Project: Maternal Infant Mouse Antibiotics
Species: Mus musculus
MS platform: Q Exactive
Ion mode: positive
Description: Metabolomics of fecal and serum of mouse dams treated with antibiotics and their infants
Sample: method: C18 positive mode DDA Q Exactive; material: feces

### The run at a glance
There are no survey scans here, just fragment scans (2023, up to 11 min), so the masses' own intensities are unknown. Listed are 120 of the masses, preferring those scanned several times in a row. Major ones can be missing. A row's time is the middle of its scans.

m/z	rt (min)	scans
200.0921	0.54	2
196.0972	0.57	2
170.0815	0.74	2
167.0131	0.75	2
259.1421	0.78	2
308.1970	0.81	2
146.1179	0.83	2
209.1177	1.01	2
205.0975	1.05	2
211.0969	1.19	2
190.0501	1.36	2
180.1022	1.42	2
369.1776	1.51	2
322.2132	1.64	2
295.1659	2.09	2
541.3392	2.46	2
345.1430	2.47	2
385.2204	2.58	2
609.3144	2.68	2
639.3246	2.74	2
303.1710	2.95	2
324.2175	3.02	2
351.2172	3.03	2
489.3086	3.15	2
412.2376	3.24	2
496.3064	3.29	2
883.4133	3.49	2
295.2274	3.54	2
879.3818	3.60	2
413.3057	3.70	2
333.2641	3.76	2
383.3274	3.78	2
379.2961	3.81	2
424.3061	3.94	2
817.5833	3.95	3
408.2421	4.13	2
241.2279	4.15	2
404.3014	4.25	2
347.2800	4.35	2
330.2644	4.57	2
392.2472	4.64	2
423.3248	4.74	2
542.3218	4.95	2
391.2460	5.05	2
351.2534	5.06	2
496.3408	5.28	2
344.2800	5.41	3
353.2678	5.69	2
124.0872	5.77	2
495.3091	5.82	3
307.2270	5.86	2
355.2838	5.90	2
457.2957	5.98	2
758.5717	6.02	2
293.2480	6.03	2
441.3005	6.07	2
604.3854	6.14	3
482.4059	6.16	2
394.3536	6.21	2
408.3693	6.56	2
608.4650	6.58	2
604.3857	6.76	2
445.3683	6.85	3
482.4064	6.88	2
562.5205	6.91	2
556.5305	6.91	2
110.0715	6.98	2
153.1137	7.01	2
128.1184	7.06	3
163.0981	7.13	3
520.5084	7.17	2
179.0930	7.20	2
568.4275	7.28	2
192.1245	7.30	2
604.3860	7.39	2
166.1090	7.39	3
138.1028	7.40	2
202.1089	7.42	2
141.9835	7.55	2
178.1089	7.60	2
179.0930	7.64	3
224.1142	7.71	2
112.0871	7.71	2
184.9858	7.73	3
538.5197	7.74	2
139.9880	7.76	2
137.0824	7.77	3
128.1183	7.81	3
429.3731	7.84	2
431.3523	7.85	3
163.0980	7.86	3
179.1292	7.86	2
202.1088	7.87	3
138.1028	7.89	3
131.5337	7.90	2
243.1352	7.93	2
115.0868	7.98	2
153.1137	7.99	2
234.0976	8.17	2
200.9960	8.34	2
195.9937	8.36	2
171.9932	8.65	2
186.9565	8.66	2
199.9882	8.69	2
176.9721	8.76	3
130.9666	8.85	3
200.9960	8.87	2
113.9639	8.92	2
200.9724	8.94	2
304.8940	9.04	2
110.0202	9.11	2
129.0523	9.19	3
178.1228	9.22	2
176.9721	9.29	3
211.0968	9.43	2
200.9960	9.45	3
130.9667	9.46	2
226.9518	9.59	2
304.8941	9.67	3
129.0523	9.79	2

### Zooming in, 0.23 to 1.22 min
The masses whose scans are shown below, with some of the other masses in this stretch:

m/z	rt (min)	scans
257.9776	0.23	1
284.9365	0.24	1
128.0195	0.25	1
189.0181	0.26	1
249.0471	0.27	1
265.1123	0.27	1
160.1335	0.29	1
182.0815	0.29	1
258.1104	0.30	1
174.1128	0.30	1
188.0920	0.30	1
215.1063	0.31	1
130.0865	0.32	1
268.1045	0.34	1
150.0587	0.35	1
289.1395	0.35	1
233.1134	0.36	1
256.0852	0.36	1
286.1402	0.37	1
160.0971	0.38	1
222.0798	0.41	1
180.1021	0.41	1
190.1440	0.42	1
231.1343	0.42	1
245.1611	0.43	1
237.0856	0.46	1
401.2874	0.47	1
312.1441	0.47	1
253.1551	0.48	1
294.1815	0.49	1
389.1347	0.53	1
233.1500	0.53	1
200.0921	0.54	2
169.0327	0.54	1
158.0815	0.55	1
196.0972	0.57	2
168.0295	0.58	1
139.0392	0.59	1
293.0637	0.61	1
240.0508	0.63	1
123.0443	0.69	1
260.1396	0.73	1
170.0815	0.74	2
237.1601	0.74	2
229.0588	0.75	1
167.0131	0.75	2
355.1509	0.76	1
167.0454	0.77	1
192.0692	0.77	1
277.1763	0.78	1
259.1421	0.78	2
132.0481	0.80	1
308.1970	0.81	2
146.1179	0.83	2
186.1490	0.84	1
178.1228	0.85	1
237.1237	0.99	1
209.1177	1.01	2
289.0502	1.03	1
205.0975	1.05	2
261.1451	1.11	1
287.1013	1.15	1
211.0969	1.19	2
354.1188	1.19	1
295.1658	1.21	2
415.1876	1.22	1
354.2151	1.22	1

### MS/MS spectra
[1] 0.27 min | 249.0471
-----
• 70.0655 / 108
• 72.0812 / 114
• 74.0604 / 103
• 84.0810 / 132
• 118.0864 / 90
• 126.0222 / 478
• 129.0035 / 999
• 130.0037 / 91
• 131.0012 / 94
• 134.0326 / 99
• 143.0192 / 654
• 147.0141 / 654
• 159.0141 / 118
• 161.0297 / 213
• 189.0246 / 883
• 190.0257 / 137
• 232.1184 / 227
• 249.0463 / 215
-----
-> Small ions: 74.0604 C3H8NO+, 70.0655 C4H8N+.

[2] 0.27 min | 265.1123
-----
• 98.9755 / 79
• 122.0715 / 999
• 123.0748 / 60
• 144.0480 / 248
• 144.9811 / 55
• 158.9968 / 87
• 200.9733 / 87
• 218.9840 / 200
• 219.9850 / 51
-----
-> Ion formula C12H17N4OS+; adduct and structure open. Confidence 1.00. Likely class: Diazines.
Fragment ions:
- 122.0715 C6H8N3+ (loss of C6H9NOS)
- 144.0480 C6H10NOS+ (loss of C6H7N3)

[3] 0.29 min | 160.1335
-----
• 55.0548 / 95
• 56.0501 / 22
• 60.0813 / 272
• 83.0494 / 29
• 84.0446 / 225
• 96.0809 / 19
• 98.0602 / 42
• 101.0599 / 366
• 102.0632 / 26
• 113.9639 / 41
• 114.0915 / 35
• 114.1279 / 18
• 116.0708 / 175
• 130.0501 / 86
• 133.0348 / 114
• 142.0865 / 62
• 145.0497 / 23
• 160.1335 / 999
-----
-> Ion formula C8H18NO2+; adduct and structure open. Confidence 1.00.
Fragment ions:
- 55.0548 C4H7+ (loss of C4H11NO2)
- 56.0501 C3H6N+ (loss of C5H12O2)
- 60.0813 C3H10N+ (loss of C5H8O2)
- 83.0494 C5H7O+
- 84.0446 C4H6NO+
- 96.0809 C6H10N+
- 98.0602 C5H8NO+
- 101.0599 C5H9O2+ (loss of C3H9N)
- 114.0915 C6H12NO+ (loss of C2H6O)
- 114.1279 C7H16N+ (loss of CH2O2)
- 116.0708 C5H10NO2+ (loss of C3H8)
- 160.1335 C8H18NO2+ (precursor)

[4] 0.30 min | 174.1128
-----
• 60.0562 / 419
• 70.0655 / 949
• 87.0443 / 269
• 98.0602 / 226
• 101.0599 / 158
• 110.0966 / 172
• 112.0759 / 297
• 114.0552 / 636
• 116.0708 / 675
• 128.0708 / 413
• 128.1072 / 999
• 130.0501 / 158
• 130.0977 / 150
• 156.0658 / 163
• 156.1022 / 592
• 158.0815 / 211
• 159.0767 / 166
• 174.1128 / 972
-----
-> C8H16NO3+; most likely C8H15NO3 as [M+H]+. No structure assigned. Confidence 0.84.
Fragment ions:
- 70.0655 C4H8N+ (loss of C4H8O3)
- 87.0443 C4H7O2+ (loss of C4H9NO)
- 98.0602 C5H8NO+ (loss of C3H8O2)
- 101.0599 C5H9O2+ (loss of C3H7NO)
- 110.0966 C7H12N+ (loss of CH2O2 + H2O)
- 112.0759 C6H10NO+ (loss of C2H6O2)
- 114.0552 C5H8NO2+ (loss of C3H8O)
- 116.0708 C5H10NO2+ (loss of C3H6O)
- 128.0708 C6H10NO2+ (loss of C2H6O)
- 128.1072 C7H14NO+ (loss of CH2O2)
- 130.0501 C5H8NO3+ (loss of C3H8)
- 156.1022 C8H14NO2+ (loss of H2O)
- 158.0815 C7H12NO3+ (loss of CH4)
- 174.1128 C8H16NO3+ (precursor)

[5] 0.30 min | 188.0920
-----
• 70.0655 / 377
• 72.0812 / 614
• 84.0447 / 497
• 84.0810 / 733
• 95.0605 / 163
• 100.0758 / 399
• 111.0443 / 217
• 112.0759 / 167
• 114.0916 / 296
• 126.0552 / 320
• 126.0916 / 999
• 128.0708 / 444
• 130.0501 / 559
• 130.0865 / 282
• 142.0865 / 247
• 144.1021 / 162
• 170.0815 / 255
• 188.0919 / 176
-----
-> C8H14NO4+; most likely C8H13NO4 as [M+H]+. No structure assigned. Confidence 0.93.
Fragment ions:
- 70.0655 C4H8N+ (loss of C4H6O4)
- 72.0812 C4H10N+ (loss of C4H4O4)
- 84.0447 C4H6NO+ (loss of C4H8O3)
- 84.0810 C5H10N+ (loss of C3H4O4)
- 100.0758 C5H10NO+ (loss of C3H4O3)
- 111.0443 C6H7O2+ (loss of C2H7NO2)
- 112.0759 C6H10NO+ (loss of C2H4O3)
- 114.0916 C6H12NO+ (loss of C2H2O3)
- 126.0552 C6H8NO2+ (loss of C2H6O2)
- 126.0916 C7H12NO+ (loss of CH2O3)
- 128.0708 C6H10NO2+ (loss of C2H4O2)
- 130.0501 C5H8NO3+ (loss of C3H6O)
- 130.0865 C6H12NO2+ (loss of C2H2O2)
- 142.0865 C7H12NO2+ (loss of CH2O2)
- 144.1021 C7H14NO2+ (loss of CO2)
- 170.0815 C8H12NO3+ (loss of H2O)
- 188.0919 C8H14NO4+ (precursor)

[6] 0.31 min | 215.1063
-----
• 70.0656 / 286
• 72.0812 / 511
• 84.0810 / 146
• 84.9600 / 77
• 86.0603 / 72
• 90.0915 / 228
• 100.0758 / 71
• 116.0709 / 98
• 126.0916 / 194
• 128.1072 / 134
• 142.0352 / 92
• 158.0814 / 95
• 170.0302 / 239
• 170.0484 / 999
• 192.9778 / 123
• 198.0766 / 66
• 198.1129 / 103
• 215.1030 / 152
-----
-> Losses from the precursor: C2H7N to 170.0484. Small ions: 90.0915 C4H12NO+, 84.0810 C5H10N+, 72.0812 C4H10N+, 70.0656 C4H8N+. Candidate ion formulas, none certain: C9H16ClN4+, score 0.16.

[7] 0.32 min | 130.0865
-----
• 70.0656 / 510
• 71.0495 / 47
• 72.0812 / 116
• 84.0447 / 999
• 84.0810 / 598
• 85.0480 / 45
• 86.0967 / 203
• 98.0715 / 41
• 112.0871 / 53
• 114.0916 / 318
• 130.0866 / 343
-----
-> Ion formula C6H12NO2+; adduct and structure open. Confidence 0.99.
Fragment ions:
- 70.0656 C4H8N+ (loss of C2H4O2)
- 71.0495 C4H7O+ (loss of C2H5NO)
- 72.0812 C4H10N+ (loss of C2H2O2)
- 84.0447 C4H6NO+ (loss of C2H6O)
- 84.0810 C5H10N+ (loss of CH2O2)
- 86.0967 C5H12N+ (loss of CO2)
- 130.0866 C6H12NO2+ (precursor)

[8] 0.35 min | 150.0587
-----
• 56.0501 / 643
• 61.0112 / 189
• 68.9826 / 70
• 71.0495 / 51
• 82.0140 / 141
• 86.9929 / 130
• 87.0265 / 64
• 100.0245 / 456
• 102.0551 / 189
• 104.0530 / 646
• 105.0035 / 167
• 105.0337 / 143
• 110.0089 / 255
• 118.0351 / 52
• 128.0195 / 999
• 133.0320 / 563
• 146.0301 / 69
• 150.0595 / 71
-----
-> Best structure, with high confidence: Methionine, CSCCC(N)C(=O)O (C5H11NO2S, [M+H]+).

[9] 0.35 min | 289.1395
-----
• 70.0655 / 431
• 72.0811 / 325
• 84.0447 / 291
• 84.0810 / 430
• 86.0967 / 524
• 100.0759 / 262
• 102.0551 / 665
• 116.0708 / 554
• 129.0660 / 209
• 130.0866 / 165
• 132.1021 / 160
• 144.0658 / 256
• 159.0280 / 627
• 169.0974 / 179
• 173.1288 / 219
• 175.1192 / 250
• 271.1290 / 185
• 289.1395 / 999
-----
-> C12H21N2O6+; most likely C12H20N2O6 as [M+H]+. No structure assigned. Confidence 0.98. Likely class: Carboxylic acids and derivatives.
Fragment ions:
- 70.0655 C4H8N+
- 72.0811 C4H10N+
- 84.0447 C4H6NO+
- 84.0810 C5H10N+
- 86.0967 C5H12N+
- 100.0759 C5H10NO+ (loss of C7H11NO5)
- 102.0551 C4H8NO2+ (loss of C8H13NO4)
- 116.0708 C5H10NO2+ (loss of C7H11NO4)
- 129.0660 C5H9N2O2+ (loss of C7H12O4)
- 130.0866 C6H12NO2+ (loss of C6H9NO4)
- 132.1021 C6H14NO2+ (loss of C6H7NO4)
- 144.0658 C6H10NO3+ (loss of C6H11NO3)
- 169.0974 C8H13N2O2+ (loss of C4H8O4)
- 173.1288 C8H17N2O2+ (loss of C4H4O4)
- 271.1290 C12H19N2O5+ (loss of H2O)
- 289.1395 C12H21N2O6+ (precursor)

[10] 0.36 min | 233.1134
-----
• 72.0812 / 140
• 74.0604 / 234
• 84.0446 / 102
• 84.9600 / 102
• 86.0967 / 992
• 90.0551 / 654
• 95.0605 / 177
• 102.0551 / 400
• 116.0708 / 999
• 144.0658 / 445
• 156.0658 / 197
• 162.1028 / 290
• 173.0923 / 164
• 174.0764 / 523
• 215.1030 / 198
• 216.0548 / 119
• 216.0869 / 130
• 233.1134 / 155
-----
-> C9H17N2O5+; most likely C9H16N2O5 as [M+H]+. No structure assigned. Confidence 0.97. Likely class: Carboxylic acids and derivatives.
Fragment ions:
- 72.0812 C4H10N+ (loss of C5H7NO5)
- 74.0604 C3H8NO+ (loss of C6H9NO4)
- 84.0446 C4H6NO+ (loss of C5H11NO4)
- 86.0967 C5H12N+ (loss of C4H5NO5)
- 90.0551 C3H8NO2+ (loss of C6H9NO3)
- 95.0605 C5H7N2+ (loss of C4H10O5)
- 102.0551 C4H8NO2+ (loss of C5H9NO3)
- 116.0708 C5H10NO2+ (loss of C4H7NO3)
- 144.0658 C6H10NO3+ (loss of C3H7NO2)
- 156.0658 C7H10NO3+ (loss of C2H7NO2)
- 173.0923 C7H13N2O3+ (loss of C2H4O2)
- 174.0764 C7H12NO4+ (loss of C2H5NO)
- 215.1030 C9H15N2O4+ (loss of H2O)
- 216.0869 C9H14NO5+ (loss of NH3)
- 233.1134 C9H17N2O5+ (precursor)

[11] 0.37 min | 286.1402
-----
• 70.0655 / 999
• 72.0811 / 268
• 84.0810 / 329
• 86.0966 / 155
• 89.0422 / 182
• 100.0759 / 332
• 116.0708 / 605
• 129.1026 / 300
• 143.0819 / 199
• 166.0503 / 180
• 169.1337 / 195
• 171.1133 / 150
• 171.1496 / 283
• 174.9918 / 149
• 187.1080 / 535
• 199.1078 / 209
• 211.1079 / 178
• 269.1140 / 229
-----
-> C12H20N3O5+; most likely C12H19N3O5 as [M+H]+. No structure assigned. Confidence 0.97.
Candidates for C12H19N3O5 [M+H]+, with the chance of each:
- CC(=O)NCC(=O)NC(C)C(=O)N1CCCC1C(=O)O 13%
- not listed 87%
Fragment ions:
- 70.0655 C4H8N+
- 72.0811 C4H10N+
- 84.0810 C5H10N+
- 86.0966 C5H12N+
- 100.0759 C5H10NO+ (loss of C7H10N2O4)
- 116.0708 C5H10NO2+ (loss of C7H10N2O3)
- 129.1026 C6H13N2O+ (loss of C6H7NO4)
- 143.0819 C6H11N2O2+ (loss of C6H9NO3)
- 166.0503 C8H8NO3+ (loss of C4H12N2O2)
- 169.1337 C9H17N2O+ (loss of C3H3NO4)
- 171.1133 C8H15N2O2+ (loss of C4H5NO3)
- 171.1496 C9H19N2O+ (loss of C3HNO4)
- 187.1080 C8H15N2O3+ (loss of C4H5NO2)
- 199.1078 C9H15N2O3+ (loss of C3H5NO2)
- 211.1079 C10H15N2O3+ (loss of C2H5NO2)
- 269.1140 C12H17N2O5+ (loss of NH3)

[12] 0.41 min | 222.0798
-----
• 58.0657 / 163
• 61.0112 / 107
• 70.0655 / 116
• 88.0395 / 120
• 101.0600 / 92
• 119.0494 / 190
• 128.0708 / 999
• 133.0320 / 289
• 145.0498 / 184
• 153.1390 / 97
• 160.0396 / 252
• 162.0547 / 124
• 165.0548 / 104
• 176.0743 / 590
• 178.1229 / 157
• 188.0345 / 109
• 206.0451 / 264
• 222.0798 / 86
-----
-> C8H16NO4S+; most likely C8H15NO4S as [M+H]+. No structure assigned. Confidence 0.98. Likely class: Carboxylic acids and derivatives.
Fragment ions:
- 58.0657 C3H8N+ (loss of C5H8O4S)
- 61.0112 C2H5S+ (loss of C6H11NO4)
- 70.0655 C4H8N+ (loss of C4H8O4S)
- 88.0395 C3H6NO2+ (loss of C5H10O2S)
- 101.0600 C5H9O2+ (loss of C3H7NO2S)
- 119.0494 C8H7O+
- 128.0708 C6H10NO2+ (loss of C2H6O2S)
- 133.0320 C5H9O2S+ (loss of C3H7NO2)
- 145.0498 C6H9O4+ (loss of C2H7NS)
- 176.0743 C7H14NO2S+ (loss of CH2O2)
- 222.0798 C8H16NO4S+ (precursor)

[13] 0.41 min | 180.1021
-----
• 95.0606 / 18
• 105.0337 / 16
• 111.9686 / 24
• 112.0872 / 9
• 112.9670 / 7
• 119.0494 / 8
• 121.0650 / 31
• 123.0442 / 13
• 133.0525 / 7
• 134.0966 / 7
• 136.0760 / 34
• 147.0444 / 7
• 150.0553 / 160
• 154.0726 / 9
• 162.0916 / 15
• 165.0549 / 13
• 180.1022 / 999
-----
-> Ion formula C10H14NO2+; adduct and structure open. Confidence 1.00.
Fragment ions:
- 105.0337 C7H5O+ (loss of C3H9NO)
- 119.0494 C8H7O+ (loss of C2H7NO)
- 121.0650 C8H9O+ (loss of C2H5NO)
- 123.0442 C7H7O2+ (loss of C3H7N)
- 134.0966 C9H12N+ (loss of CH2O2)
- 136.0760 C8H10NO+ (loss of C2H4O)
- 150.0553 C8H8NO2+ (loss of C2H6)
- 162.0916 C10H12NO+ (loss of H2O)
- 180.1022 C10H14NO2+ (precursor)

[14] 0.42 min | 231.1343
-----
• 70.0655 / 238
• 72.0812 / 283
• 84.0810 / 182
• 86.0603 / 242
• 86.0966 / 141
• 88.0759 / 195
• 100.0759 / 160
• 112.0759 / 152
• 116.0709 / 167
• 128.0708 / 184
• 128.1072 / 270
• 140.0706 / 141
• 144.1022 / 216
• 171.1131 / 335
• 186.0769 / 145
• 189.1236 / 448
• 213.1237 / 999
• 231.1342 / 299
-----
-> Ion formula C10H19N2O4+; adduct and structure open. Confidence 0.95.
Fragment ions:
- 70.0655 C4H8N+ (loss of C6H11NO4)
- 72.0812 C4H10N+ (loss of C6H9NO4)
- 84.0810 C5H10N+ (loss of C5H9NO4)
- 86.0603 C4H8NO+ (loss of C6H11NO3)
- 86.0966 C5H12N+ (loss of C5H7NO4)
- 88.0759 C4H10NO+ (loss of C6H9NO3)
- 100.0759 C5H10NO+ (loss of C5H9NO3)
- 112.0759 C6H10NO+ (loss of C4H9NO3)
- 116.0709 C5H10NO2+ (loss of C5H9NO2)
- 128.0708 C6H10NO2+ (loss of C4H9NO2)
- 128.1072 C7H14NO+ (loss of C3H5NO3)
- 140.0706 C7H10NO2+ (loss of C3H9NO2)
- 144.1022 C7H14NO2+ (loss of C3H5NO2)
- 171.1131 C8H15N2O2+ (loss of C2H4O2)
- 186.0769 C8H12NO4+ (loss of C2H7N)
- 189.1236 C8H17N2O3+ (loss of C2H2O)
- 213.1237 C10H17N2O3+ (loss of H2O)
- 231.1342 C10H19N2O4+ (precursor)

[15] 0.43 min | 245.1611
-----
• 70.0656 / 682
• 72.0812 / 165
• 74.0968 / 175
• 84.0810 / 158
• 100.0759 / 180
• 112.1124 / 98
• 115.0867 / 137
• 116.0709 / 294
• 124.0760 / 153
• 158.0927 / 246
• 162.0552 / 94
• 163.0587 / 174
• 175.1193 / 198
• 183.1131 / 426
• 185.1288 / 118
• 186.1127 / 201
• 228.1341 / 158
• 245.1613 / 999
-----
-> C10H21N4O3+; most likely C10H20N4O3 as [M+H]+. No structure assigned. Confidence 0.82.
Fragment ions:
- 70.0656 C4H8N+ (loss of C6H13N3O3)
- 72.0812 C4H10N+ (loss of C6H11N3O3)
- 74.0968 C4H12N+ (loss of C6H9N3O3)
- 84.0810 C5H10N+ (loss of C5H11N3O3)
- 100.0759 C5H10NO+ (loss of C5H11N3O2)
- 112.1124 C7H14N+ (loss of C3H7N3O3)
- 115.0867 C5H11N2O+ (loss of C5H10N2O2)
- 116.0709 C5H10NO2+ (loss of C5H11N3O)
- 124.0760 C7H10NO+ (loss of C3H11N3O2)
- 158.0927 C6H12N3O2+ (loss of C4H9NO)
- 175.1193 C6H15N4O2+ (loss of C4H6O)
- 183.1131 C9H15N2O2+ (loss of CH6N2O)
- 185.1288 C9H17N2O2+ (loss of CH4N2O)
- 186.1127 C9H16NO3+ (loss of CH5N3)
- 228.1341 C10H18N3O3+ (loss of NH3)
- 245.1613 C10H21N4O3+ (precursor)

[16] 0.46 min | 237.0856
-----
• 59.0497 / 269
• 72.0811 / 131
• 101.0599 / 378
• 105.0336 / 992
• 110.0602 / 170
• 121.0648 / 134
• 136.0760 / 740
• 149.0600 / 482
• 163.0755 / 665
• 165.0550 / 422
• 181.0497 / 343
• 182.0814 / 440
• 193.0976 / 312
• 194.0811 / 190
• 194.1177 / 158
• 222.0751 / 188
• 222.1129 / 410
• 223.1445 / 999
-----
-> Small ions: 136.0760 C8H10NO+, 121.0648 C8H9O+, 110.0602 C6H8NO+, 101.0599 C5H9O2+, 72.0811 C4H10N+, 59.0497 C3H7O+.

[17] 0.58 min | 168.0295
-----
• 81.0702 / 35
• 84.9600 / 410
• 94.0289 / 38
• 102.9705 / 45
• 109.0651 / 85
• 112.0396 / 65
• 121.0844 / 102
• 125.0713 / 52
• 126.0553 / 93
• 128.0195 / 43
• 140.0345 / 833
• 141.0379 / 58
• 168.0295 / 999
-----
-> C7H6NO4+; most likely C7H5NO4 as [M+H]+. No structure assigned. Confidence 0.72.
Candidates for C7H5NO4 [M+H]+, with the chance of each:
- 2,6-Pyridinedicarboxylic acid, O=C(O)c1cccc(C(=O)O)n1 12%
- not listed 88%
Fragment ions:
- 94.0289 C5H4NO+ (loss of C2H2O3)
- 112.0396 C5H6NO2+ (loss of C2O2)
- 140.0345 C6H6NO3+ (loss of CO)
- 168.0295 C7H6NO4+ (precursor)

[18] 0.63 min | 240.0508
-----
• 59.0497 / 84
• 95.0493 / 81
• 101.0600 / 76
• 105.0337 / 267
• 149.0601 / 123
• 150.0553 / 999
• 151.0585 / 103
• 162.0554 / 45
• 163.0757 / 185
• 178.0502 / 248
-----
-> C10H10NO6+; most likely C10H9NO6 as [M+H]+. No structure assigned. Confidence 0.84.
Fragment ions:
- 95.0493 C6H7O+ (loss of C4H3NO5)
- 105.0337 C7H5O+ (loss of C3H5NO5)
- 149.0601 C9H9O2+ (loss of CHNO4)
- 150.0553 C8H8NO2+ (loss of C2H2O4)
- 162.0554 C9H8NO2+ (loss of CH2O4)
- 178.0502 C9H8NO3+ (loss of CH2O3)

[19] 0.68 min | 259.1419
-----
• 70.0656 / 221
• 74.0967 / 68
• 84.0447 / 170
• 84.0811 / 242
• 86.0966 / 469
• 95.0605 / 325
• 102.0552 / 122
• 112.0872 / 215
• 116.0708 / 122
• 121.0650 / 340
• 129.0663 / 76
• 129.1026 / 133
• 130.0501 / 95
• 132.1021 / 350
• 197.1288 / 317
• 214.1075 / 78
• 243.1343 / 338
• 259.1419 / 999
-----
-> C13H20N2NaO2+; most likely C13H20N2O2 as [M+Na]+. No structure assigned. Another ion of the same compound would help confirm this. Confidence 0.79.
Fragment ions:
- 70.0656 C4H8N+ (loss of C9H12NNaO2)
- 74.0967 C4H12N+ (loss of C9H8NNaO2)
- 84.0447 C4H6NO+ (loss of C9H14NNaO)
- 84.0811 C5H10N+ (loss of C8H10NNaO2)
- 86.0966 C5H12N+ (loss of C8H8NNaO2)
- 95.0605 C5H7N2+ (loss of C8H13NaO2)
- 102.0552 C4H8NO2+ (loss of C9H12NNa)
- 116.0708 C5H10NO2+ (loss of C8H10NNa)
- 121.0650 C8H9O+ (loss of C5H11N2NaO)
- 129.0663 C5H9N2O2+ (loss of C8H11Na)
- 129.1026 C6H13N2O+ (loss of C7H7NaO)
- 130.0501 C6H7N2Na+•
- 132.1021 C6H14NO2+ (loss of C7H6NNa)
- 197.1288 C10H17N2O2+ (loss of C3H3Na)
- 214.1075 C11H15N2NaO+•
- 259.1419 C13H20N2NaO2+ (precursor)

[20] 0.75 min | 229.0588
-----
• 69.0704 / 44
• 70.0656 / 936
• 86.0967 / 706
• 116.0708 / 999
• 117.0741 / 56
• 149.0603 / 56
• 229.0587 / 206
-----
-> Candidate ion formulas, none certain: C5H14N2O6P+, score 0.71. The first would be C5H13N2O6P as [M+H]+. Assuming C5H14N2O6P+: assigned ions: 116.0708 C5H10NO2+, 86.0967 C5H12N+, 70.0656 C4H8N+, 69.0704 C5H9+.

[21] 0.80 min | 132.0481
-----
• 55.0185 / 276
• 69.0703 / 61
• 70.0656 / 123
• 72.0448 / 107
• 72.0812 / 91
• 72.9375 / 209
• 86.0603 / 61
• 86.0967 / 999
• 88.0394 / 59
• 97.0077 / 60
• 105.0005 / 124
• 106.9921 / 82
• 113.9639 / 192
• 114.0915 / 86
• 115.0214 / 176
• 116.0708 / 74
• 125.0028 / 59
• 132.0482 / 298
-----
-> Best ion formula, uncertain: C5H10NOS+. This spectrum alone may not be enough to confirm it. Some main peaks are unassigned, so the spectrum may be mixed.

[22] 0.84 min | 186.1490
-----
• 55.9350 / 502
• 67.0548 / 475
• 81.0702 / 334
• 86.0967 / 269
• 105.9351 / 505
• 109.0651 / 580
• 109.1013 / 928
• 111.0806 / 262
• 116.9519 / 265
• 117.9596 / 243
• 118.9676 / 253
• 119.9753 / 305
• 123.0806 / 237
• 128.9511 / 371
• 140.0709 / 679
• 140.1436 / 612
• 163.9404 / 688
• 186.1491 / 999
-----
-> C10H20NO2+; most likely C10H19NO2 as [M+H]+. No structure assigned.

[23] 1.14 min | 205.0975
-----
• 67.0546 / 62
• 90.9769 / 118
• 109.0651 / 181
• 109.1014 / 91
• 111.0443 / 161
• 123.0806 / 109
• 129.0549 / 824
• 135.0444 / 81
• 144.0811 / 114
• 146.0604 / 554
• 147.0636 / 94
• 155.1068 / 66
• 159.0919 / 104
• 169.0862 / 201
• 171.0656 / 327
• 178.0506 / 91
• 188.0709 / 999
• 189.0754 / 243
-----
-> [M+H]+ of C11H12N2O2, probably Tryptophan, NC(Cc1c[nH]c2ccccc12)C(=O)O. Confidence 0.87. Likely class: Indoles and derivatives.
Candidates for C11H12N2O2 [M+H]+, with the chance of each:
- Tryptophan, NC(Cc1c[nH]c2ccccc12)C(=O)O 87%
- not listed 13%
Fragment ions:
- 67.0546 C5H7+ (loss of C6H6N2O2)
- 109.0651 C7H9O+ (loss of C4H4N2O)
- 109.1014 C8H13+ (loss of C3N2O2)
- 111.0443 C6H7O2+ (loss of C5H6N2)
- 123.0806 C8H11O+ (loss of C3H2N2O)
- 135.0444 C8H7O2+ (loss of C3H6N2)
- 144.0811 C10H10N+ (loss of CH3NO2)
- 146.0604 C9H8NO+ (loss of C2H5NO)
- 159.0919 C10H11N2+ tryptophan immonium
- 188.0709 C11H10NO2+ (loss of NH3)

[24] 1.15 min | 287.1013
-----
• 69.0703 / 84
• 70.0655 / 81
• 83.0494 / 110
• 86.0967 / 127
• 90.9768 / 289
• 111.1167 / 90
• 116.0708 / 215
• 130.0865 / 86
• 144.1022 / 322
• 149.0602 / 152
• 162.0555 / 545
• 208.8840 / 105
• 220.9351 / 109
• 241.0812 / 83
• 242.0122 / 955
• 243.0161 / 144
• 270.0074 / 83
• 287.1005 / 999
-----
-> C13H16N2NaO4+; most likely C13H16N2O4 as [M+Na]+. No structure assigned.

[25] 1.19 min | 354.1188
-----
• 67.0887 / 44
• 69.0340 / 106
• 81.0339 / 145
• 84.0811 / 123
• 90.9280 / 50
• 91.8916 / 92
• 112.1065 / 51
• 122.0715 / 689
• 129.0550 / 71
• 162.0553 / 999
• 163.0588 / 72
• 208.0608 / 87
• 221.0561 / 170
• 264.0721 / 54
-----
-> C16H20NO8+; most likely C16H19NO8 as [M+H]+. No structure assigned. This scan alone may not settle the call. Confidence 0.87.
Candidates for C16H19NO8 [M+H]+, with the chance of each:
- O=C(Cc1c[nH]c2ccc(O)cc12)OC1C(O)C(O)C(O)C(O)C1O (in silico) 9%
- 2-oxindole-3-acetyl-glucose, O=C(CC1C(=O)Nc2ccccc21)OC1OC(CO)C(O)C(O)C1O 6%
- not listed 85%
Fragment ions:
- 69.0340 C4H5O+
- 81.0339 C5H5O+
- 84.0811 C5H10N+
- 129.0550 C6H9O3+
- 162.0553 C9H8NO2+ (loss of C7H12O6)
- 208.0608 C10H10NO4+ (loss of C6H10O4)
- 264.0721 C9H14NO8+ (loss of C7H6)

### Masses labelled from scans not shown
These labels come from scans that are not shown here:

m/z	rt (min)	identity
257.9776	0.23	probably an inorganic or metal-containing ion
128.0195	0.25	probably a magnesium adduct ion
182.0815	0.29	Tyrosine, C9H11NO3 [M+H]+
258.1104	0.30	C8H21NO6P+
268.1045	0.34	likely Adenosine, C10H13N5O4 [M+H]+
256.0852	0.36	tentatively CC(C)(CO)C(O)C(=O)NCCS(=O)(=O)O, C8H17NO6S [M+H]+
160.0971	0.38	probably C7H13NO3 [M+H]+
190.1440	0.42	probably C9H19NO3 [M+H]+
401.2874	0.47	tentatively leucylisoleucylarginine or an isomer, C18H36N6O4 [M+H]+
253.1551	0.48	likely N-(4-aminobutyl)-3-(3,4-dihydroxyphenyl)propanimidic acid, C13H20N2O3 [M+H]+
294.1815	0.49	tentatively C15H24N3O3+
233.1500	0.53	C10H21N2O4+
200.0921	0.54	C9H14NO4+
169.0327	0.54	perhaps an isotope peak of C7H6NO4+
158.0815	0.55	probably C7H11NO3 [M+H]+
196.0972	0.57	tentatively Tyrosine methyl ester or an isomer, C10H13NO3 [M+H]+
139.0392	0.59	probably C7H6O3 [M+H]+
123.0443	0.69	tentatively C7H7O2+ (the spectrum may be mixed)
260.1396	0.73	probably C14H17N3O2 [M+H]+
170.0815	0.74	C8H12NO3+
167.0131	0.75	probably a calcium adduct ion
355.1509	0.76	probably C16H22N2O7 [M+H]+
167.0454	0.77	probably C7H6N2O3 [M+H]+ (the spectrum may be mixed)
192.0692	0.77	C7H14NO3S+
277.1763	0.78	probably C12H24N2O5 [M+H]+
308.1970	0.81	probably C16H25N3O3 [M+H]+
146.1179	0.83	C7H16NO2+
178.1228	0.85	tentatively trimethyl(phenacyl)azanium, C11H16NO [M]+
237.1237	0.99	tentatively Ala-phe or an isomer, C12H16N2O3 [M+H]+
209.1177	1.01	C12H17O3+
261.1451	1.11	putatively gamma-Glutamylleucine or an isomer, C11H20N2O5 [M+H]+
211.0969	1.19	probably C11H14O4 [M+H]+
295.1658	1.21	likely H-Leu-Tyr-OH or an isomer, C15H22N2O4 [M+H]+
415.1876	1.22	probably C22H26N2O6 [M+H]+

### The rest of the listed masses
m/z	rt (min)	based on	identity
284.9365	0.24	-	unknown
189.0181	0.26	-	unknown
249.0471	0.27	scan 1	unknown
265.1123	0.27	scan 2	C12H17N4OS+
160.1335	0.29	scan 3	C8H18NO2+
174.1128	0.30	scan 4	probably C8H15NO3 [M+H]+
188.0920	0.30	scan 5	probably C8H13NO4 [M+H]+
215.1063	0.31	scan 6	unknown
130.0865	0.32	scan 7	C6H12NO2+
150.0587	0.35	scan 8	likely Methionine, C5H11NO2S [M+H]+
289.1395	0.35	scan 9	probably C12H20N2O6 [M+H]+
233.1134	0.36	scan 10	probably C9H16N2O5 [M+H]+
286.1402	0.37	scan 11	probably C12H19N3O5 [M+H]+
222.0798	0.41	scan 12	probably C8H15NO4S [M+H]+
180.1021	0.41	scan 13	C10H14NO2+
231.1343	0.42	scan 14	C10H19N2O4+
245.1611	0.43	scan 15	probably C10H20N4O3 [M+H]+
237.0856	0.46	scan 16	unknown
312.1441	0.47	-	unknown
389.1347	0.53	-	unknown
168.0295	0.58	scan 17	probably C7H5NO4 [M+H]+
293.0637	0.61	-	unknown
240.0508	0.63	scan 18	probably C10H9NO6 [M+H]+
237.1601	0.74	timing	probably [M+H]+ of the molecule that gives 259.1421 (C13H20N2O2)
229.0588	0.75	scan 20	unknown
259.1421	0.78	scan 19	probably C13H20N2O2 [M+Na]+
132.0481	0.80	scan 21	tentatively C5H10NOS+ (the spectrum may be mixed)
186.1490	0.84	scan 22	probably C10H19NO2 [M+H]+
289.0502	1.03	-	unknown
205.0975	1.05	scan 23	likely Tryptophan, C11H12N2O2 [M+H]+
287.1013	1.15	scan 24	probably C13H16N2O4 [M+Na]+
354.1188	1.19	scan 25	probably C16H19NO8 [M+H]+
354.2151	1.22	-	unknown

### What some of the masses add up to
- At 0.78 min, 2 masses probably come from one molecule, C13H20N2O2: 259.1421 [M+Na]+ and 237.1601 [M+H]+.